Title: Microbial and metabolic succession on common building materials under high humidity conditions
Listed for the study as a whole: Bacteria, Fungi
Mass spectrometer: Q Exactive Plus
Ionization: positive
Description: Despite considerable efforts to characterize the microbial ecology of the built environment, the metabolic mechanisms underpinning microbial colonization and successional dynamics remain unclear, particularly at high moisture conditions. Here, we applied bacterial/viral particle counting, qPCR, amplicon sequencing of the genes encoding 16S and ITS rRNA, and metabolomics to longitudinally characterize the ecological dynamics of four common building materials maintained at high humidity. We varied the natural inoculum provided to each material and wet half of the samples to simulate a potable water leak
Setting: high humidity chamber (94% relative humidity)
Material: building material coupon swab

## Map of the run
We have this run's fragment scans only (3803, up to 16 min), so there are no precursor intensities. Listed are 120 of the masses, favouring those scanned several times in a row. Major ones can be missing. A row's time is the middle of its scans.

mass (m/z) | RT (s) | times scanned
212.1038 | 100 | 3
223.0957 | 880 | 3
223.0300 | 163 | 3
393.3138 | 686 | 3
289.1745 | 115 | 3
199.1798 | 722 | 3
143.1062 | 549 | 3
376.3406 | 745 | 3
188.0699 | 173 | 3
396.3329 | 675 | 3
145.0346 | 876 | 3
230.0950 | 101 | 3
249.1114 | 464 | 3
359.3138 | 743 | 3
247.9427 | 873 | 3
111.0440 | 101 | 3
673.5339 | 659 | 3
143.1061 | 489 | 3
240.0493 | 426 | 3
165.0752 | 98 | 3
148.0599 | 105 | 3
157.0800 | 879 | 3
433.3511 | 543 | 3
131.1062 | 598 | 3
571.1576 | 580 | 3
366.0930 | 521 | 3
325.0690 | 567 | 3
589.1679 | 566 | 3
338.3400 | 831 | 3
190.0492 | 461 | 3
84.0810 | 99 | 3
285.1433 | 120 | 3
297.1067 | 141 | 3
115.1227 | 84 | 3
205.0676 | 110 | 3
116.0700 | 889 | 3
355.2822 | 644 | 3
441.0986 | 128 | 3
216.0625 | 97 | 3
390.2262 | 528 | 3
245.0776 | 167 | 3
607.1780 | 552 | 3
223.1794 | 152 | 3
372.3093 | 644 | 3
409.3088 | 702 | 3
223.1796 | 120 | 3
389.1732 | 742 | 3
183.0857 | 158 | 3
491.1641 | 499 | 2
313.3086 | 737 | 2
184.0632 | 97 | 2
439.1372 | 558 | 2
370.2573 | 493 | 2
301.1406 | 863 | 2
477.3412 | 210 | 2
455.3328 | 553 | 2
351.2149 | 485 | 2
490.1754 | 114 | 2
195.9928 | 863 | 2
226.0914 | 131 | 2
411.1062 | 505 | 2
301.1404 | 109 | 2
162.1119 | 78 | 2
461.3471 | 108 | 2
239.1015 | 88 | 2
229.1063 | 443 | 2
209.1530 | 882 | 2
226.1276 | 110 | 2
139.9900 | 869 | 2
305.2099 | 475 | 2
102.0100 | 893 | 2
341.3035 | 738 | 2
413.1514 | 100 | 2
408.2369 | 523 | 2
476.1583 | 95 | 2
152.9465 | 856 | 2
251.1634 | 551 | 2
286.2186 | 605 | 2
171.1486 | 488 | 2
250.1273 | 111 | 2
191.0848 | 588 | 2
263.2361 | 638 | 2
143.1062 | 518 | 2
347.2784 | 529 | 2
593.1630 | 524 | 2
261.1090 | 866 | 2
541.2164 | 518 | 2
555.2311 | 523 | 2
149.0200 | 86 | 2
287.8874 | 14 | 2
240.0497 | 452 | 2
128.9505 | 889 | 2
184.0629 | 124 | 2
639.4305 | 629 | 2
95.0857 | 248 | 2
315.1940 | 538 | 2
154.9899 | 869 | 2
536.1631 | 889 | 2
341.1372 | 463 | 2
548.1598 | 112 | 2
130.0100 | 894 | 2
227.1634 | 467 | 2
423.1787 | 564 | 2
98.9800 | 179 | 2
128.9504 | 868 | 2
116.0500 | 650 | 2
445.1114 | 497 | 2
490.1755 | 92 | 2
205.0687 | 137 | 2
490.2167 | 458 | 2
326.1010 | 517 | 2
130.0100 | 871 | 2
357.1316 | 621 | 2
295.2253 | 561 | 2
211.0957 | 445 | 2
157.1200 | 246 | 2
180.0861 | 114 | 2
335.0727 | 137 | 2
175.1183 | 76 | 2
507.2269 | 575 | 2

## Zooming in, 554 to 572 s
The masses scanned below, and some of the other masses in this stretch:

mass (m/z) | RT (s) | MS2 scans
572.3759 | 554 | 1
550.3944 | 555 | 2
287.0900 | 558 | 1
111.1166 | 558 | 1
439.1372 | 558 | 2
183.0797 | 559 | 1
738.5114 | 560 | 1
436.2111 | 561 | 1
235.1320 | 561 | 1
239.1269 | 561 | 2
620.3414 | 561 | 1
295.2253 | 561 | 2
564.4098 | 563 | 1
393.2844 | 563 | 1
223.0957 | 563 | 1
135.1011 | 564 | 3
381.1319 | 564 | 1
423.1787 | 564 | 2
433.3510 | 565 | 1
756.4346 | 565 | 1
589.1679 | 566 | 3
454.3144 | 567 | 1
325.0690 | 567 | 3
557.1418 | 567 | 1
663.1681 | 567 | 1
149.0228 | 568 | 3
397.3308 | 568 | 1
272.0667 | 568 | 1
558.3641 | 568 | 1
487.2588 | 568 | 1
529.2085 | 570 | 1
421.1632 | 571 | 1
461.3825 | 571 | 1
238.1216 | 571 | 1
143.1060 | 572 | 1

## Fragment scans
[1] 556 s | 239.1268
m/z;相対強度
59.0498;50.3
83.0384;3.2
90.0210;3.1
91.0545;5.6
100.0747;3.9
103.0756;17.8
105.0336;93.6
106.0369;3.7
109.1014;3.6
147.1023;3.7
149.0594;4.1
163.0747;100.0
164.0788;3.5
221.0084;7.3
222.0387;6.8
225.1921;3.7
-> C13H19O4+; most likely C13H18O4 as [M+H]+. No structure assigned. Confidence 0.98.
Ranked candidates for C13H18O4 [M+H]+:
- 2-[2-(2-methoxyethoxy)ethoxy]-1-phenylethanone, COCCOCCOCC(=O)c1ccccc1, p=14%
- 1-(2-hydroxypropoxy)propan-2-yl benzoate, CC(O)COCC(C)OC(=O)c1ccccc1, p=9%
- none of these, p=77%
Fragment ions:
- 163.0747 C10H11O2+ (loss of C3H8O2)
- 149.0594 C9H9O2+ (loss of C4H10O2)
- 105.0336 C7H5O+
- 103.0756 C5H11O2+
- 91.0545 C7H7+
- 59.0498 C3H7O+

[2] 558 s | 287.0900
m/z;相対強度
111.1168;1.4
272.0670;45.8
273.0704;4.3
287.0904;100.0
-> C16H15O5+; most likely C16H14O5 as [M+H]+. No structure assigned. Confidence 0.99.
Fragment ions:
- 287.0904 C16H15O5+ (precursor)
- 272.0670 C15H12O5+•

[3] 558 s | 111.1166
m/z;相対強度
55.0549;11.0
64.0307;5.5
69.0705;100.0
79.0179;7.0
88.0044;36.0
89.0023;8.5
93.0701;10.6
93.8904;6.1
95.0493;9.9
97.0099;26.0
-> The ion is C8H15+. Possibly formed in the source. Confidence 1.00.
Fragment ions:
- 69.0705 C5H9+ (loss of C3H6)
- 55.0549 C4H7+ (loss of C4H8)

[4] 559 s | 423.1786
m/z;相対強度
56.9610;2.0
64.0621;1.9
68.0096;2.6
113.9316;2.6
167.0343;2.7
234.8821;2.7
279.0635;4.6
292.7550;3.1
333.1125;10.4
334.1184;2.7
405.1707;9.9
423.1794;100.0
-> The ion is C25H27O6+. Confidence 0.95.
Ranked candidates for C25H26O6 [M+H]+:
- CCC(C)C(=O)c1c(O)c2c(c3c(-c4ccccc4)cc(=O)oc13)OC(C(C)(C)O)C2, p=27%
- CC(C)CC(=O)c1c(O)c2c(c3c(-c4ccccc4)cc(=O)oc13)OC(C(C)(C)O)C2, p=6%
- CCC(C)C(=O)c1c(O)c2c(c3c(-c4ccccc4)cc(=O)oc13)OC(C)(C)C(O)C2, p=4%
- none of these, p=63%
Fragment ions:
- 423.1794 C25H27O6+ (precursor)
- 405.1707 C25H25O5+ (loss of H2O)
- 333.1125 C21H17O4+ (loss of C4H10O2)
- 279.0635 C17H11O4+
- 167.0343 C8H7O4+

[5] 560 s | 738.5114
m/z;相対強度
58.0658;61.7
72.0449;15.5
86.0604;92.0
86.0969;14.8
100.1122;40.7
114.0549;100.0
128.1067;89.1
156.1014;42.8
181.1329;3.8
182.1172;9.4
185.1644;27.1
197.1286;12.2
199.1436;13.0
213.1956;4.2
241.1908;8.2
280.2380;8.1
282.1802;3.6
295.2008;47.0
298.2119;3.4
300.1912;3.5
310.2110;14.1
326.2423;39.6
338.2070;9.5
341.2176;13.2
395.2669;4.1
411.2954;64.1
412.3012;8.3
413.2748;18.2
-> Likely Ternatin, CCC(C)C1NC(=O)C(C(O)C(C)C)NC(=O)C(C)N(C)C(=O)C(C)N(C)C(=O)C(CC(C)C)NC(=O)C(CC(C)C)N(C)C(=O)C(C)N(C)C1=O or a close isomer (C37H67N7O8, [M+H]+). Confidence 0.89. Likely class: Carboxylic acids and derivatives.
Ranked candidates for C37H67N7O8 [M+H]+:
- Ternatin, CCC(C)C1NC(=O)C(C(O)C(C)C)NC(=O)C(C)N(C)C(=O)C(C)N(C)C(=O)C(CC(C)C)NC(=O)C(CC(C)C)N(C)C(=O)C(C)N(C)C1=O, p=37%
- none of these, p=63%
Fragment ions:
- 413.2748 C20H37N4O5+
- 295.2008 C16H27N2O3+
- 280.2380 C16H30N3O+
- 241.1908 C13H25N2O2+
- 213.1956 C12H25N2O+
- 199.1436 C10H19N2O2+
- 197.1286 C10H17N2O2+
- 185.1644 C10H21N2O+
- 182.1172 C10H16NO2+
- 156.1014 C8H14NO2+
- 128.1067 C7H14NO+
- 114.0549 C5H8NO2+
- 100.1122 C6H14N+
- 86.0969 C5H12N+
- 86.0604 C4H8NO+
- 72.0449 C3H6NO+
- 58.0658 C3H8N+

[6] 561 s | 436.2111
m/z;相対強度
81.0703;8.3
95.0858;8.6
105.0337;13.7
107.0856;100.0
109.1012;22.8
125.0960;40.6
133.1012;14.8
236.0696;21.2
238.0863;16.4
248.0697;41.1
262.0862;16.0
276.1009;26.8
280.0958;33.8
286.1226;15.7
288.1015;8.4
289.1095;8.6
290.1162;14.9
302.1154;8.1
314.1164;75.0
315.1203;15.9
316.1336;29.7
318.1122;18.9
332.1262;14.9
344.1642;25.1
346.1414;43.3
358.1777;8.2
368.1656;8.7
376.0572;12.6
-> Tentative composition C26H30NO5+. Confidence 0.58. Likely class: Quinolines and derivatives.
Fragment ions:
- 368.1656 C25H22NO2+
- 346.1414 C22H20NO3+ (loss of C4H10O2)
- 344.1642 C23H22NO2+ (loss of C3H8O3)
- 332.1262 C21H18NO3+
- 318.1122 C20H16NO3+
- 316.1336 C21H18NO2+
- 314.1164 C18H18O5+•
- 290.1162 C19H16NO2+
- 288.1015 C19H14NO2+
- 286.1226 C20H16NO+
- 280.0958 C17H14NO3+
- 276.1009 C18H14NO2+
- 262.0862 C17H12NO2+
- 248.0697 C16H10NO2+
- 238.0863 C15H12NO2+
- 236.0696 C15H10NO2+
- 133.1012 C10H13+
- 125.0960 C8H13O+
- 109.1012 C8H13+
- 107.0856 C8H11+
- 105.0337 C7H5O+
- 95.0858 C7H11+
- 81.0703 C6H9+

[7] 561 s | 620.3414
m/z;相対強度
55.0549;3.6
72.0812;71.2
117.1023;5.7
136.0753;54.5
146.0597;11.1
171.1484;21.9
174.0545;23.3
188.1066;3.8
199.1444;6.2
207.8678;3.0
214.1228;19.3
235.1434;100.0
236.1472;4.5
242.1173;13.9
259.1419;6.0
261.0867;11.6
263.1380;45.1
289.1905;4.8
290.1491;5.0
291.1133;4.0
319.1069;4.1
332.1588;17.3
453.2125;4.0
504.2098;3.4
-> C34H46N5O6+; most likely C34H45N5O6 as [M+H]+. No structure assigned. Confidence 0.78. Likely class: Carboxylic acids and derivatives.
Ranked candidates for C34H45N5O6 [M+H]+:
- C=CC(C)(C)Nc1ccccc1C(=O)CC1NC(=O)C(C(C)C)NC(=O)C(C(C)C)NC(=O)C(Cc2ccc(O)cc2)NC1=O (in silico), p=12%
- none of these, p=88%
Fragment ions:
- 332.1588 C17H22N3O4+
- 319.1069 C19H15N2O3+
- 290.1491 C15H20N3O3+
- 289.1905 C17H25N2O2+
- 263.1380 C14H19N2O3+
- 261.0867 C13H13N2O4+
- 242.1173 C15H16NO2+
- 235.1434 C13H19N2O2+
- 214.1228 C14H16NO+
- 199.1444 C10H19N2O2+
- 174.0545 C10H8NO2+
- 171.1484 C9H19N2O+
- 146.0597 C9H8NO+
- 136.0753 C8H10NO+
- 117.1023 C5H13N2O+
- 72.0812 C4H10N+

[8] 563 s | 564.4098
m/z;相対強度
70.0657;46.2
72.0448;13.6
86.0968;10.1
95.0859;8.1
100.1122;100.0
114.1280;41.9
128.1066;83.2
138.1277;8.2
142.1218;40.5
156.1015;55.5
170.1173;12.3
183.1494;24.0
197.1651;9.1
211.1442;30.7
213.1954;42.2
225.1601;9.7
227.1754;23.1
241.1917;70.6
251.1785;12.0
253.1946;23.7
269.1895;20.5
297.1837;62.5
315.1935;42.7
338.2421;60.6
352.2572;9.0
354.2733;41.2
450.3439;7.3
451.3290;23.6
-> C30H54N5O5+; most likely C30H53N5O5 as [M+H]+. No structure assigned. Confidence 0.72. Likely class: Carboxylic acids and derivatives.
Ranked candidates for C30H53N5O5 [M+H]+:
- CCC(C)C1NC(=O)C(CC(C)C)NC(=O)C(CC(C)C)N(C)C(=O)C(CC(C)C)NC(=O)C2CCCN2C1=O (in silico), p=5%
- CCC(C)C1C(=O)N(C)C(CC(C)C)C(=O)NC(C(C)C)C(=O)N2CCCC2C(=O)NC(CC(C)C)C(=O)N1C (in silico), p=5%
- CCC(C)C1NC(=O)C(CC(C)C)NC(=O)C2CCCN2C(=O)C(CC(C)C)N(C)C(=O)C(C(C)C)N(C)C1=O (in silico), p=4%
- CCC(C)C1NC(=O)C(CC(C)C)NC(=O)C(CC(C)C)N(C)C(=O)C2CCCN2C(=O)C(CC(C)C)NC1=O (in silico), p=3%
- none of these, p=83%
Fragment ions:
- 450.3439 C24H44N5O3+
- 354.2733 C19H36N3O3+
- 352.2572 C19H34N3O3+
- 338.2421 C18H32N3O3+
- 297.1837 C20H25O2+
- 269.1895 C19H25O+
- 253.1946 C19H25+
- 251.1785 C19H23+
- 241.1917 C13H25N2O2+
- 227.1754 C12H23N2O2+
- 225.1601 C12H21N2O2+
- 213.1954 C12H25N2O+
- 211.1442 C11H19N2O2+
- 197.1651 C11H21N2O+
- 183.1494 C10H19N2O+
- 170.1173 C9H16NO2+
- 156.1015 C8H14NO2+
- 142.1218 C8H16NO+
- 138.1277 C9H16N+
- 128.1066 C7H14NO+
- 114.1280 C7H16N+
- 100.1122 C6H14N+
- 95.0859 C7H11+
- 86.0968 C5H12N+
- 72.0448 C3H6NO+
- 70.0657 C4H8N+

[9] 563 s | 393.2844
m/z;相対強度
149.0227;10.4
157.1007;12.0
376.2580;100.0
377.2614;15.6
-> Tentative composition C21H37N4O3+. Confidence 0.64.
Ranked candidates for C21H33N3O3 [M+NH4]+:
- CC(C)(C)C(=O)Nc1cc(NC(=O)C(C)(C)C)cc(NC(=O)C(C)(C)C)c1, p=25%
- none of these, p=75%
Fragment ions:
- 376.2580 C21H34N3O3+ (loss of NH3)
- 157.1007 C12H13+
- 149.0227 C8H5O3+

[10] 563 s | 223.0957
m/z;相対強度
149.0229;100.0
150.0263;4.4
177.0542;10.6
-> [M+H]+ of C12H14O4, probably Diethyl phthalate, CCOC(=O)c1ccccc1C(=O)OCC. This scan alone may not settle the call. Confidence 0.80.
Ranked candidates for C12H14O4 [M+H]+:
- Diethyl phthalate, CCOC(=O)c1ccccc1C(=O)OCC, p=80%
- none of these, p=20%
Fragment ions:
- 177.0542 C10H9O3+ (loss of C2H6O)
- 149.0229 C8H5O3+ (loss of C4H10O)

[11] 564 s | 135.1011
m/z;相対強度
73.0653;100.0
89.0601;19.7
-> [M+H]+ of C6H14O3, probably 2-(2-Ethoxyethoxy)ethanol, CCOCCOCCO. Confidence 0.80. Likely class: Organooxygen compounds.
Ranked candidates for C6H14O3 [M+H]+:
- 2-(2-Ethoxyethoxy)ethanol, CCOCCOCCO, p=80%
- none of these, p=20%
Fragment ions:
- 89.0601 C4H9O2+ (loss of C2H6O)
- 73.0653 C4H9O+ (loss of C2H6O2)

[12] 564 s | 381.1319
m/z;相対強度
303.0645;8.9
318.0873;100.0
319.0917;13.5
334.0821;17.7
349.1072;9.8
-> Tentative composition C22H21O6+. Confidence 0.58.
Fragment ions:
- 349.1072 C21H17O5+ (loss of CH4O)
- 334.0821 C20H14O5+•
- 318.0873 C20H14O4+•
- 303.0645 C19H11O4+

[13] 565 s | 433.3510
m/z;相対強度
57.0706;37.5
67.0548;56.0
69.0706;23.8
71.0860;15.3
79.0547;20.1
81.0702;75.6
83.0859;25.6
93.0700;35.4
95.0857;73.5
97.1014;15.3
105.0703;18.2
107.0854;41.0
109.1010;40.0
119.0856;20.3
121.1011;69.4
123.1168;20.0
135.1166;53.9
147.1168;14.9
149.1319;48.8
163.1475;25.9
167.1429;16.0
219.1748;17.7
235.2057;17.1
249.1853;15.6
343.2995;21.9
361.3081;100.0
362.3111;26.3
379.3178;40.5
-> C24H49O6+; most likely C24H48O6 as [M+H]+. No structure assigned. Confidence 0.76.
Ranked candidates for C24H48O6 [M+H]+:
- CCCCCCCC(O)C(O)CCC(O)C(O)CCCCCCCCCCC(=O)O (in silico), p=6%
- Tetrasclerol F, CCCCCCCCCC(O)C(O)CCC(O)C(O)CCCCCCCCC(=O)O, p=4%
- none of these, p=90%
Fragment ions:
- 361.3081 C24H41O2+
- 343.2995 C24H39O+
- 235.2057 C16H27O+
- 219.1748 C15H23O+
- 167.1429 C11H19O+
- 163.1475 C12H19+
- 149.1319 C11H17+
- 147.1168 C11H15+
- 135.1166 C10H15+
- 123.1168 C9H15+
- 121.1011 C9H13+
- 119.0856 C9H11+
- 109.1010 C8H13+
- 107.0854 C8H11+
- 105.0703 C8H9+
- 97.1014 C7H13+
- 95.0857 C7H11+
- 93.0700 C7H9+
- 83.0859 C6H11+
- 81.0702 C6H9+
- 79.0547 C6H7+
- 71.0860 C5H11+
- 69.0706 C5H9+
- 67.0548 C5H7+
- 57.0706 C4H9+

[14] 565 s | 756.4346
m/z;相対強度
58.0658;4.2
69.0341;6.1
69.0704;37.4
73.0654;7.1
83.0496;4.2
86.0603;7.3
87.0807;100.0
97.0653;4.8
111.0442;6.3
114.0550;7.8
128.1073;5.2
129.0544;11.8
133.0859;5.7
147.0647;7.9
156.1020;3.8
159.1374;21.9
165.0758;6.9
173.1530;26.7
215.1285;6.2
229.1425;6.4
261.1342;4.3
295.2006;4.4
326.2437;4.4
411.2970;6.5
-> [M+NH4]+ of C35H62O16; a weak lead is CCC(C)C(O)C(=O)OC(C(=O)OC(C(=O)OC(C(=O)OC(C(=O)OCC(O)C(O)C(O)C(O)CO)C(C)C)C(C)CC)C(C)CC)C(C)CC or something close to it. Confidence 0.52. Likely class: Peptidomimetics.
Ranked candidates for C35H62O16 [M+NH4]+:
- CCC(C)C(O)C(=O)OC(C(=O)OC(C(=O)OC(C(=O)OC(C(=O)OCC(O)C(O)C(O)C(O)CO)C(C)C)C(C)CC)C(C)CC)C(C)CC, p=37%
- none of these, p=63%
Fragment ions:
- 261.1342 C12H21O6+
- 229.1425 C12H21O4+
- 215.1285 C11H19O4+
- 173.1530 C10H21O2+
- 165.0758 C6H13O5+
- 159.1374 C9H19O2+
- 147.0647 C6H11O4+
- 133.0859 C6H13O3+
- 129.0544 C6H9O3+
- 111.0442 C6H7O2+
- 97.0653 C6H9O+
- 87.0807 C5H11O+
- 83.0496 C5H7O+
- 73.0654 C4H9O+
- 69.0704 C5H9+
- 69.0341 C4H5O+

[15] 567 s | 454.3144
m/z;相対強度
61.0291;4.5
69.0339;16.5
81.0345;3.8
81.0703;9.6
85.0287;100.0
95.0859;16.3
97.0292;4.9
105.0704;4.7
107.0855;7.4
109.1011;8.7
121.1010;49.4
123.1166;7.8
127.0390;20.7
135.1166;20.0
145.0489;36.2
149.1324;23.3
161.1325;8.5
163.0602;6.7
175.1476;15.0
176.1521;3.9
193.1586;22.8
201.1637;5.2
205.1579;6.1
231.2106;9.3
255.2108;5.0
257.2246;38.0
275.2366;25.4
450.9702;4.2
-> C25H44NO6+; most likely C25H40O6 as [M+NH4]+. No structure assigned. Confidence 0.78.
Fragment ions:
- 275.2366 C19H31O+
- 257.2246 C19H29+
- 231.2106 C17H27+
- 205.1579 C14H21O+
- 201.1637 C15H21+
- 193.1586 C13H21O+
- 175.1476 C13H19+
- 163.0602 C6H11O5+
- 161.1325 C12H17+
- 149.1324 C11H17+
- 145.0489 C6H9O4+
- 135.1166 C10H15+
- 127.0390 C6H7O3+
- 123.1166 C9H15+
- 121.1010 C9H13+
- 109.1011 C8H13+
- 107.0855 C8H11+
- 105.0704 C8H9+
- 97.0292 C5H5O2+
- 95.0859 C7H11+
- 85.0287 C4H5O2+
- 81.0703 C6H9+
- 69.0339 C4H5O+
- 61.0291 C2H5O2+

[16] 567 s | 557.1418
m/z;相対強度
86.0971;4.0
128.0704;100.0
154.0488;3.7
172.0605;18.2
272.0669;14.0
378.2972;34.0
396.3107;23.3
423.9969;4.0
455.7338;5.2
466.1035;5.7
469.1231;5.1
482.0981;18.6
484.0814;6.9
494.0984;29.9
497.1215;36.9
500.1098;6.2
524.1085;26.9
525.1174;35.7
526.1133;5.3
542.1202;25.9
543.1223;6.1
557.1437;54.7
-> Mass differences fit CH4O to 525.1174, C2H4O2 to 497.1215.

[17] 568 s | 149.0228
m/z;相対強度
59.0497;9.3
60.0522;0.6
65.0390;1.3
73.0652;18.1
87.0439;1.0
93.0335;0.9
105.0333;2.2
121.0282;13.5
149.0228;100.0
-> The ion is C8H5O3+. This scan alone may not settle the call.

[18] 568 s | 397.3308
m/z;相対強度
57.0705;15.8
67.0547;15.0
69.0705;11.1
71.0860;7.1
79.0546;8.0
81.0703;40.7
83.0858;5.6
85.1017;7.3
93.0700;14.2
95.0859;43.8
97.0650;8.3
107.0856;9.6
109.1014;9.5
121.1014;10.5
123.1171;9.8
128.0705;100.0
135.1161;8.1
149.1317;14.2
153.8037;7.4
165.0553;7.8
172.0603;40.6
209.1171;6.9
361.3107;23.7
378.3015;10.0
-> Tentative composition C24H45O4+. This scan alone may not settle the call. Confidence 0.66.
Fragment ions:
- 361.3107 C24H41O2+ (loss of 2 H2O)
- 209.1171 C12H17O3+
- 149.1317 C11H17+
- 135.1161 C10H15+
- 123.1171 C9H15+
- 121.1014 C9H13+
- 109.1014 C8H13+
- 107.0856 C8H11+
- 97.0650 C6H9O+
- 95.0859 C7H11+
- 93.0700 C7H9+
- 85.1017 C6H13+
- 83.0858 C6H11+
- 81.0703 C6H9+
- 79.0546 C6H7+
- 71.0860 C5H11+
- 69.0705 C5H9+
- 67.0547 C5H7+
- 57.0705 C4H9+

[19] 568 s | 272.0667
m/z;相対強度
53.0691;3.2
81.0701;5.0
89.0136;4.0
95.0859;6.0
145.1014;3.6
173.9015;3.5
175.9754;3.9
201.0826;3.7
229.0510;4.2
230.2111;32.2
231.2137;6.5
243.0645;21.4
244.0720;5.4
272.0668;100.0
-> Tentative composition C16H11NNaO2+.

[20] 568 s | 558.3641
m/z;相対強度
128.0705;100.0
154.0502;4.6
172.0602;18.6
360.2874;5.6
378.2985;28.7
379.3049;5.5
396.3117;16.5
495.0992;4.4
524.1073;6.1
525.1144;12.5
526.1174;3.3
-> C29H52NO9+; most likely C29H51NO9 as [M+H]+. No structure assigned. Confidence 0.98. Likely class: Fatty Acyls.
Fragment ions:
- 396.3117 C23H42NO4+
- 379.3049 C20H43O6+
- 378.2985 C23H40NO3+
- 172.0602 C7H10NO4+
- 154.0502 C7H8NO3+
- 128.0705 C6H10NO2+

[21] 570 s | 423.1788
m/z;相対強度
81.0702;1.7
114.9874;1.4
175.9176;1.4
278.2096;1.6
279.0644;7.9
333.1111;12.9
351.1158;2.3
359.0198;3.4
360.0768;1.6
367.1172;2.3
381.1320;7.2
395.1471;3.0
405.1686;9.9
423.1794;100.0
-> The ion is C25H27O6+. Confidence 0.93.
Fragment ions:
- 423.1794 C25H27O6+ (precursor)
- 405.1686 C25H25O5+ (loss of H2O)
- 395.1471 C23H23O6+ (loss of C2H4)
- 381.1320 C22H21O6+ (loss of C3H6)
- 367.1172 C21H19O6+ (loss of C4H8)
- 333.1111 C21H17O4+ (loss of C4H10O2)
- 279.0644 C17H11O4+
- 81.0702 C6H9+

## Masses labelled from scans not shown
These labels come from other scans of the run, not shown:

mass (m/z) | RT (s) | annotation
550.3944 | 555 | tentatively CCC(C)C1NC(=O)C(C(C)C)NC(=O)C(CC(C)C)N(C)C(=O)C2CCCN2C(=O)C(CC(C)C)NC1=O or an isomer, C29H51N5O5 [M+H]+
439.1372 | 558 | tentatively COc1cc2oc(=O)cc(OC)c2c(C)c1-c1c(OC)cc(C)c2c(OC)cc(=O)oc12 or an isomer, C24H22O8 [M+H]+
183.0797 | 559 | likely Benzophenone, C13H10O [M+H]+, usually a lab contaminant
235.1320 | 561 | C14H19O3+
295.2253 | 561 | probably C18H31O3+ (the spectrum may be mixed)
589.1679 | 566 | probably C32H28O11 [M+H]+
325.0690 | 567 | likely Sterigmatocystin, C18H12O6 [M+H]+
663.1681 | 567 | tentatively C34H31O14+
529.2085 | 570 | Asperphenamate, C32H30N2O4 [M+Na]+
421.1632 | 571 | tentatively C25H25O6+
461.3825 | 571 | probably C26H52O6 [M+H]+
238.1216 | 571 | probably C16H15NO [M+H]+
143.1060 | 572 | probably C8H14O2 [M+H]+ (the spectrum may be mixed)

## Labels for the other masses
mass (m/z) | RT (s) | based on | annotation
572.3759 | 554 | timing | probably [M+Na]+ of the molecule that gives 550.3944 (C29H51N5O5)
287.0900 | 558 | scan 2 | probably C16H14O5 [M+H]+
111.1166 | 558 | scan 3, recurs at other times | C8H15+ (perhaps background, or a peak's tail)
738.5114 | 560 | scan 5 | likely Ternatin or an isomer, C37H67N7O8 [M+H]+
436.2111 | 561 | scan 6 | tentatively C26H30NO5+
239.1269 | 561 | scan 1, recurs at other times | probably C13H18O4 [M+H]+ (perhaps background, or a peak's tail)
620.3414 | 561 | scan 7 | probably C34H45N5O6 [M+H]+
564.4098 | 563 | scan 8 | probably C30H53N5O5 [M+H]+
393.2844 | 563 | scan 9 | tentatively C21H37N4O3+
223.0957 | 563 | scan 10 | likely Diethyl phthalate, C12H14O4 [M+H]+, usually a lab contaminant
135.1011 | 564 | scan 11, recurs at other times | likely 2-(2-Ethoxyethoxy)ethanol, C6H14O3 [M+H]+, usually a lab contaminant (perhaps background, or a peak's tail)
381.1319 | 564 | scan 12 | tentatively C22H21O6+
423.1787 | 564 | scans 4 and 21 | C25H27O6+
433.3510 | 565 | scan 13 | probably C24H48O6 [M+H]+
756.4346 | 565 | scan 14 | tentatively CCC(C)C(O)C(=O)OC(C(=O)OC(C(=O)OC(C(=O)OC(C(=O)OCC(O)C(O)C(O)C(O)CO)C(C)C)C(C)CC)C(C)CC)C(C)CC or an isomer, C35H62O16 [M+NH4]+
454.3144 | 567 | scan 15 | probably C25H40O6 [M+NH4]+
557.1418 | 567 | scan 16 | unassigned
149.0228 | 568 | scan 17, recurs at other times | probably C8H5O3+ (perhaps background, or a peak's tail)
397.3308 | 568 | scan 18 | tentatively C24H45O4+
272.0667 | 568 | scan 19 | tentatively C16H11NNaO2+
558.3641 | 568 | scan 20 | probably C29H51NO9 [M+H]+
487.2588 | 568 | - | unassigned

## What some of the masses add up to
- At 555 s, 2 masses probably come from one molecule, tentatively CCC(C)C1NC(=O)C(C(C)C)NC(=O)C(CC(C)C)N(C)C(=O)C2CCCN2C(=O)C(CC(C)C)NC1=O or an isomer (C29H51N5O5): 550.3944 [M+H]+ and 572.3759 [M+Na]+.